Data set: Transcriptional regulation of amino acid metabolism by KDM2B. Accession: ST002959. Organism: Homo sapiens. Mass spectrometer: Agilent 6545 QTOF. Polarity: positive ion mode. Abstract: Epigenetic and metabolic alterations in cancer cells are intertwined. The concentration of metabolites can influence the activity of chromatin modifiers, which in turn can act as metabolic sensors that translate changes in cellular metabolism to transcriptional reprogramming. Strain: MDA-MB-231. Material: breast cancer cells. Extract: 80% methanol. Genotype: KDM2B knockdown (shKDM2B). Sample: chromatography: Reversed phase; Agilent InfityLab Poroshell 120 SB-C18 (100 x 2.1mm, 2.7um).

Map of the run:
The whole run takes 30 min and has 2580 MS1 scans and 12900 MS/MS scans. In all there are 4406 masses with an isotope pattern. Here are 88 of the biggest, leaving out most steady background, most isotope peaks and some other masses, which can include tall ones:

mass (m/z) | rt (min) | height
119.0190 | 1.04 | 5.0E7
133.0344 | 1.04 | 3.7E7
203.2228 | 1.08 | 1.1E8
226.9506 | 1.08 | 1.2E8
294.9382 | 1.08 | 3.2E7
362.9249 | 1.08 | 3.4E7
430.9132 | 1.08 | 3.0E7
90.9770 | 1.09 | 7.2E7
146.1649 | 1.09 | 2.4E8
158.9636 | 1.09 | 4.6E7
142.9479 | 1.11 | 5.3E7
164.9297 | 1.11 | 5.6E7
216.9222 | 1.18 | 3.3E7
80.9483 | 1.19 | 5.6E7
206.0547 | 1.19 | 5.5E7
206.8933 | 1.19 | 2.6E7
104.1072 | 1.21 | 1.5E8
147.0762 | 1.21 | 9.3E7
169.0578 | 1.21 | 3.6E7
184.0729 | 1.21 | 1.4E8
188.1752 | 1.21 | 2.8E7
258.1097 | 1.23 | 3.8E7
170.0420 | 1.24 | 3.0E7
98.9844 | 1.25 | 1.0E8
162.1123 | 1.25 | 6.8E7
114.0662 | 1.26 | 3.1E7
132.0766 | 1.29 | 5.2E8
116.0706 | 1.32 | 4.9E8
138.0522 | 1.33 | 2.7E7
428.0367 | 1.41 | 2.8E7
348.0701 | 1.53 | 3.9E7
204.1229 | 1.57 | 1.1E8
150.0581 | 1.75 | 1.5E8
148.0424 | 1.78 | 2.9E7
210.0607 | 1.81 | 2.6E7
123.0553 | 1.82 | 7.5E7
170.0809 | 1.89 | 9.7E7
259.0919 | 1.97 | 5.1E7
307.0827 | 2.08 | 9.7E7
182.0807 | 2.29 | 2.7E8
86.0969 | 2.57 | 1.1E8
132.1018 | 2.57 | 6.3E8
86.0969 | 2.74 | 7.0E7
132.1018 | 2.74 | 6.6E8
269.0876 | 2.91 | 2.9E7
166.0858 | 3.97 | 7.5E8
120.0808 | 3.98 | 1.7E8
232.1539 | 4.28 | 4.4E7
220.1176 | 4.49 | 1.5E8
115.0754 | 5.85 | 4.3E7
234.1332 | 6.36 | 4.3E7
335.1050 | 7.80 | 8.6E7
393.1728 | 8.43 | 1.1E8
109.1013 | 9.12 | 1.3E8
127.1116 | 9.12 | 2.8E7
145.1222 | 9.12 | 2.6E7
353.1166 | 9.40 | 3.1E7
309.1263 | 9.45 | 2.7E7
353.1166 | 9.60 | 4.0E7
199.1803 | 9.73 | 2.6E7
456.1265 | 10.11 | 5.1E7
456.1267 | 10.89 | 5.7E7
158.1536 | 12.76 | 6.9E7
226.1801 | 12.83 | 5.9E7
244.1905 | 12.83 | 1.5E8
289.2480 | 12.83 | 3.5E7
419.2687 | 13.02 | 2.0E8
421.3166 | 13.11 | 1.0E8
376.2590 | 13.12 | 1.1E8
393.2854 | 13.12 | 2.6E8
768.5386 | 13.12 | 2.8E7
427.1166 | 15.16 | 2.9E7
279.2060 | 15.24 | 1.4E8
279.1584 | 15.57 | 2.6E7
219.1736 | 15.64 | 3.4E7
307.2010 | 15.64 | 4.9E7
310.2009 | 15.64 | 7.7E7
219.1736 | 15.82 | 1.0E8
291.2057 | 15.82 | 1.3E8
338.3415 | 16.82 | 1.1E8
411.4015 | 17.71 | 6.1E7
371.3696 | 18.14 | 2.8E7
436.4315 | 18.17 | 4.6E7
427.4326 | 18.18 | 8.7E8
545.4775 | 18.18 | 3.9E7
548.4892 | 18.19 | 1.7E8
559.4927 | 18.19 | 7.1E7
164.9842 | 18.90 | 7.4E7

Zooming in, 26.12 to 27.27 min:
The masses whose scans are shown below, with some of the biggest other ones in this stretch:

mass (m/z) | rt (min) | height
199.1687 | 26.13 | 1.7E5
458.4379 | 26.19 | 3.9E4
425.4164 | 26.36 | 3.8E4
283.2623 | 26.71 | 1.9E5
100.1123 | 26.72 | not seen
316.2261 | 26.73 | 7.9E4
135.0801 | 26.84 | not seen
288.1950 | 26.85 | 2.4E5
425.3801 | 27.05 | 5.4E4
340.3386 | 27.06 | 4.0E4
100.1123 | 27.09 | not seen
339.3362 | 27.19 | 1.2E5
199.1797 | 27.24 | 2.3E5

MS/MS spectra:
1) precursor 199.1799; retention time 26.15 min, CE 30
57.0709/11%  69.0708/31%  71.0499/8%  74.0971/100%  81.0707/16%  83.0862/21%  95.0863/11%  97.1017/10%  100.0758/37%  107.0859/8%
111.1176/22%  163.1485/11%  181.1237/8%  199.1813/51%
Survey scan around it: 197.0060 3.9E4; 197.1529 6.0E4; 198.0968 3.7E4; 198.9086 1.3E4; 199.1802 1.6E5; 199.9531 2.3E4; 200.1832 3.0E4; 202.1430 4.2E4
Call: C11H23N2O+; most likely C11H22N2O as [M+H]+. No structure assigned. Class: Organic carbonic acids and derivatives.
Fragment ions: 199.1813 = C11H23N2O+ precursor; 111.1176 = C8H15+; 107.0859 = C8H11+; 100.0758 = C5H10NO+; 97.1017 = C7H13+; 95.0863 = C7H11+; 83.0862 = C6H11+; 81.0707 = C6H9+; 74.0971 = C4H12N+; 71.0499 = C4H7O+; 69.0708 = C5H9+; 57.0709 = C4H9+
Chance of each structure for C11H22N2O [M+H]+: 3-cyclohexyl-1,1-diethylurea, CCN(CC)C(=O)NC1CCCCC1, p=0.27; something else, p=0.73

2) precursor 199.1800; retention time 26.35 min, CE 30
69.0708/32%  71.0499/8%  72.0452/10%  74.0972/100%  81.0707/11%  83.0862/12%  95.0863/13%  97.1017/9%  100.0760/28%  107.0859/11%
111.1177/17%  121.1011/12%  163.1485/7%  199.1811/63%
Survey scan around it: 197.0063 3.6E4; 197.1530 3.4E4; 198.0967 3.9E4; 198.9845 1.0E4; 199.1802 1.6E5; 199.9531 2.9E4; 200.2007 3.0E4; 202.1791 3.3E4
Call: C11H23N2O+; most likely C11H22N2O as [M+H]+. No structure assigned. Class: Organic carbonic acids and derivatives.
Fragment ions: 199.1811 = C11H23N2O+ precursor; 121.1011 = C9H13+; 111.1177 = C8H15+; 107.0859 = C8H11+; 100.0760 = C5H10NO+; 97.1017 = C7H13+; 95.0863 = C7H11+; 83.0862 = C6H11+; 81.0707 = C6H9+; 74.0972 = C4H12N+; 72.0452 = C3H6NO+; 71.0499 = C4H7O+; 69.0708 = C5H9+
Chance of each structure for C11H22N2O [M+H]+: 3-cyclohexyl-1,1-diethylurea, CCN(CC)C(=O)NC1CCCCC1, p=0.26; something else, p=0.74

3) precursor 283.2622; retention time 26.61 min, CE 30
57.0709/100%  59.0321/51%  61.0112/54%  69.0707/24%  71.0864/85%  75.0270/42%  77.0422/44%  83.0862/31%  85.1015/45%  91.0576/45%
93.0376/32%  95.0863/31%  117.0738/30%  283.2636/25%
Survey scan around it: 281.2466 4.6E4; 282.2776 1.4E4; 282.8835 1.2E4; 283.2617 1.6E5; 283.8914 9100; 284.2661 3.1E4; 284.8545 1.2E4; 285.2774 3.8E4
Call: The ion is C18H35O2+.
Fragment ions: 283.2636 = C18H35O2+ precursor; 95.0863 = C7H11+; 85.1015 = C6H13+; 83.0862 = C6H11+; 71.0864 = C5H11+; 69.0707 = C5H9+; 57.0709 = C4H9+

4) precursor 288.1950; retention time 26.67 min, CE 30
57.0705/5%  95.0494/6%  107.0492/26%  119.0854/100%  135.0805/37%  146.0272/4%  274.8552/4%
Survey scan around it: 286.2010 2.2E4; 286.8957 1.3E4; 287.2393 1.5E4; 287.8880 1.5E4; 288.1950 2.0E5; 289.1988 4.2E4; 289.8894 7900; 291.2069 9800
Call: The ion is C18H26NO2+. Class: Benzene and substituted derivatives.
Fragment ions: 135.0805 = C9H11O+; 119.0854 = C9H11+; 107.0492 = C7H7O+; 95.0494 = C6H7O+; 57.0705 = C4H9+

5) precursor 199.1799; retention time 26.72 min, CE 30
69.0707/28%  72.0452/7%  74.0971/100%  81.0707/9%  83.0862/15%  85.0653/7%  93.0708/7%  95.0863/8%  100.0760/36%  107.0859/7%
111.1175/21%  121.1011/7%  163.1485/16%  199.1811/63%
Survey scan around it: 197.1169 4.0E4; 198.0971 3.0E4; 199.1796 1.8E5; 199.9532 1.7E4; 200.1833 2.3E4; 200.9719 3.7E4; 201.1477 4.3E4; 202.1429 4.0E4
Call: C11H23N2O+; most likely C11H22N2O as [M+H]+. No structure assigned. Class: Organic carbonic acids and derivatives.
Fragment ions: 199.1811 = C11H23N2O+ precursor; 121.1011 = C9H13+; 111.1175 = C8H15+; 107.0859 = C8H11+; 100.0760 = C5H10NO+; 95.0863 = C7H11+; 93.0708 = C7H9+; 85.0653 = C5H9O+; 83.0862 = C6H11+; 81.0707 = C6H9+; 74.0971 = C4H12N+; 72.0452 = C3H6NO+; 69.0707 = C5H9+
Chance of each structure for C11H22N2O [M+H]+: 3-cyclohexyl-1,1-diethylurea, CCN(CC)C(=O)NC1CCCCC1, p=0.27; something else, p=0.73

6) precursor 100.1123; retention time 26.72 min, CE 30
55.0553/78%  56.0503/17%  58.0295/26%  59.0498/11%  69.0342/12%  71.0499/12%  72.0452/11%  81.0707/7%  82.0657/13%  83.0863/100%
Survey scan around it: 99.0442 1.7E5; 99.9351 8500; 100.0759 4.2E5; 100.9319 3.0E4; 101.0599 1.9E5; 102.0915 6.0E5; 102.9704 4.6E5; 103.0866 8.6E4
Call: C6H14N+; most likely C6H13N as [M+H]+. No structure assigned.
Fragment ions: 83.0863 = C6H11+; 56.0503 = C3H6N+; 55.0553 = C4H7+
Chance of each structure for C6H13N [M+H]+: Cyclohexylamine, NC1CCCCC1, p=0.43; something else, p=0.57

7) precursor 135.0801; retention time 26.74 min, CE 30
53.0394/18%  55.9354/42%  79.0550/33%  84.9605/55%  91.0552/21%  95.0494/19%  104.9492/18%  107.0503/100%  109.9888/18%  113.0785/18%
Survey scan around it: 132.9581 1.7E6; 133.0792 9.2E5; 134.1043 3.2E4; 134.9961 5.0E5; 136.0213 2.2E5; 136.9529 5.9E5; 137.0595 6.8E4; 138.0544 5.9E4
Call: The ion is C9H11O+.
Fragment ions: 107.0503 = C7H7O+; 95.0494 = C6H7O+; 91.0552 = C7H7+; 79.0550 = C6H7+; 53.0394 = C4H5+

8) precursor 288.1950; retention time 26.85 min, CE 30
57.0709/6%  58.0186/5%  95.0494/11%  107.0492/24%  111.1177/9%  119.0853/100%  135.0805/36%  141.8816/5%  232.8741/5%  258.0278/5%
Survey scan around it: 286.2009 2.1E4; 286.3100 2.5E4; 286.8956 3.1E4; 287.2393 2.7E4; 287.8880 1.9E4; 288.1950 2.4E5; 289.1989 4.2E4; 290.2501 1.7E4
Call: The ion is C18H26NO2+. Class: Benzene and substituted derivatives.
Fragment ions: 135.0805 = C9H11O+; 119.0853 = C9H11+; 111.1177 = C8H15+; 107.0492 = C7H7O+; 95.0494 = C6H7O+; 57.0709 = C4H9+

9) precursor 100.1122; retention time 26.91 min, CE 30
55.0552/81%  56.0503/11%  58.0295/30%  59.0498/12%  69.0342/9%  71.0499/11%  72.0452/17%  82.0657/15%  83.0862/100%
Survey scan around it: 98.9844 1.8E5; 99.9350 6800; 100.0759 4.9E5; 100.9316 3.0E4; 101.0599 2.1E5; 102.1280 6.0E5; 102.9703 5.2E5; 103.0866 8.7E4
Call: The ion is C6H14N+.
Fragment ions: 83.0862 = C6H11+; 56.0503 = C3H6N+; 55.0552 = C4H7+

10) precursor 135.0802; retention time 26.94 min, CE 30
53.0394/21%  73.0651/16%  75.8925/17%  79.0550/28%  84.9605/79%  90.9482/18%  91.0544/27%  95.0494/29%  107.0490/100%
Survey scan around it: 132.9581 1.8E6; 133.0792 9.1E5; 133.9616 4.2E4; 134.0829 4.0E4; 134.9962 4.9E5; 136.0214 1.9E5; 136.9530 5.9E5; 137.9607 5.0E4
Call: The ion is C9H11O+.
Fragment ions: 107.0490 = C7H7O+; 95.0494 = C6H7O+; 91.0544 = C7H7+; 79.0550 = C6H7+; 53.0394 = C4H5+

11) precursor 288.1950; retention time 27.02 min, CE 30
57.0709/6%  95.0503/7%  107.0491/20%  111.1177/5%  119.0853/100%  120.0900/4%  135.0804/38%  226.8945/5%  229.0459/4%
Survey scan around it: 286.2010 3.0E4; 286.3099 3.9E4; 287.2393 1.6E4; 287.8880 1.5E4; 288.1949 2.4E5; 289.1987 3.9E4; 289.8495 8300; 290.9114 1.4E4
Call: C18H26NO2+; most likely C18H22O2 as [M+NH4]+. No structure assigned. Class: Benzene and substituted derivatives.
Fragment ions: 135.0804 = C9H11O+; 119.0853 = C9H11+; 111.1177 = C8H15+; 107.0491 = C7H7O+; 95.0503 = C6H7O+; 57.0709 = C4H9+
Chance of each structure for C18H22O2 [M+NH4]+: Dicumyl peroxide, CC(C)(OOC(C)(C)c1ccccc1)c1ccccc1, p=0.10; something else, p=0.90

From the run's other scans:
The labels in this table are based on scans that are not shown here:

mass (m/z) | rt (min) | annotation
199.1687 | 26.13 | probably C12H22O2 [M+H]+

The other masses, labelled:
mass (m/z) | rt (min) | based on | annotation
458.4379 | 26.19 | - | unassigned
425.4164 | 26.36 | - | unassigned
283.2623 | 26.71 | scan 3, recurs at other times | C18H35O2+ (perhaps background, or a peak's tail)
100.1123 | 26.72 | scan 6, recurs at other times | probably C6H13N [M+H]+ (not in the survey scan, so doubtful) (perhaps background, or a peak's tail)
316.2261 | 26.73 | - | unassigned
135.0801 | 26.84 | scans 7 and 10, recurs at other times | C9H11O+ (not in the survey scan, so doubtful) (perhaps background, or a peak's tail)
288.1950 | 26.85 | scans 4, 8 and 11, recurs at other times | probably C18H22O2 [M+NH4]+ (perhaps background, or a peak's tail)
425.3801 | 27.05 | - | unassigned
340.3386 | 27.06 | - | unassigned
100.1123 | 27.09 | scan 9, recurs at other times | C6H14N+ (not in the survey scan, so doubtful) (perhaps background, or a peak's tail)
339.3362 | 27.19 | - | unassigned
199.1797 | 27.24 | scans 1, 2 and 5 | probably C11H22N2O [M+H]+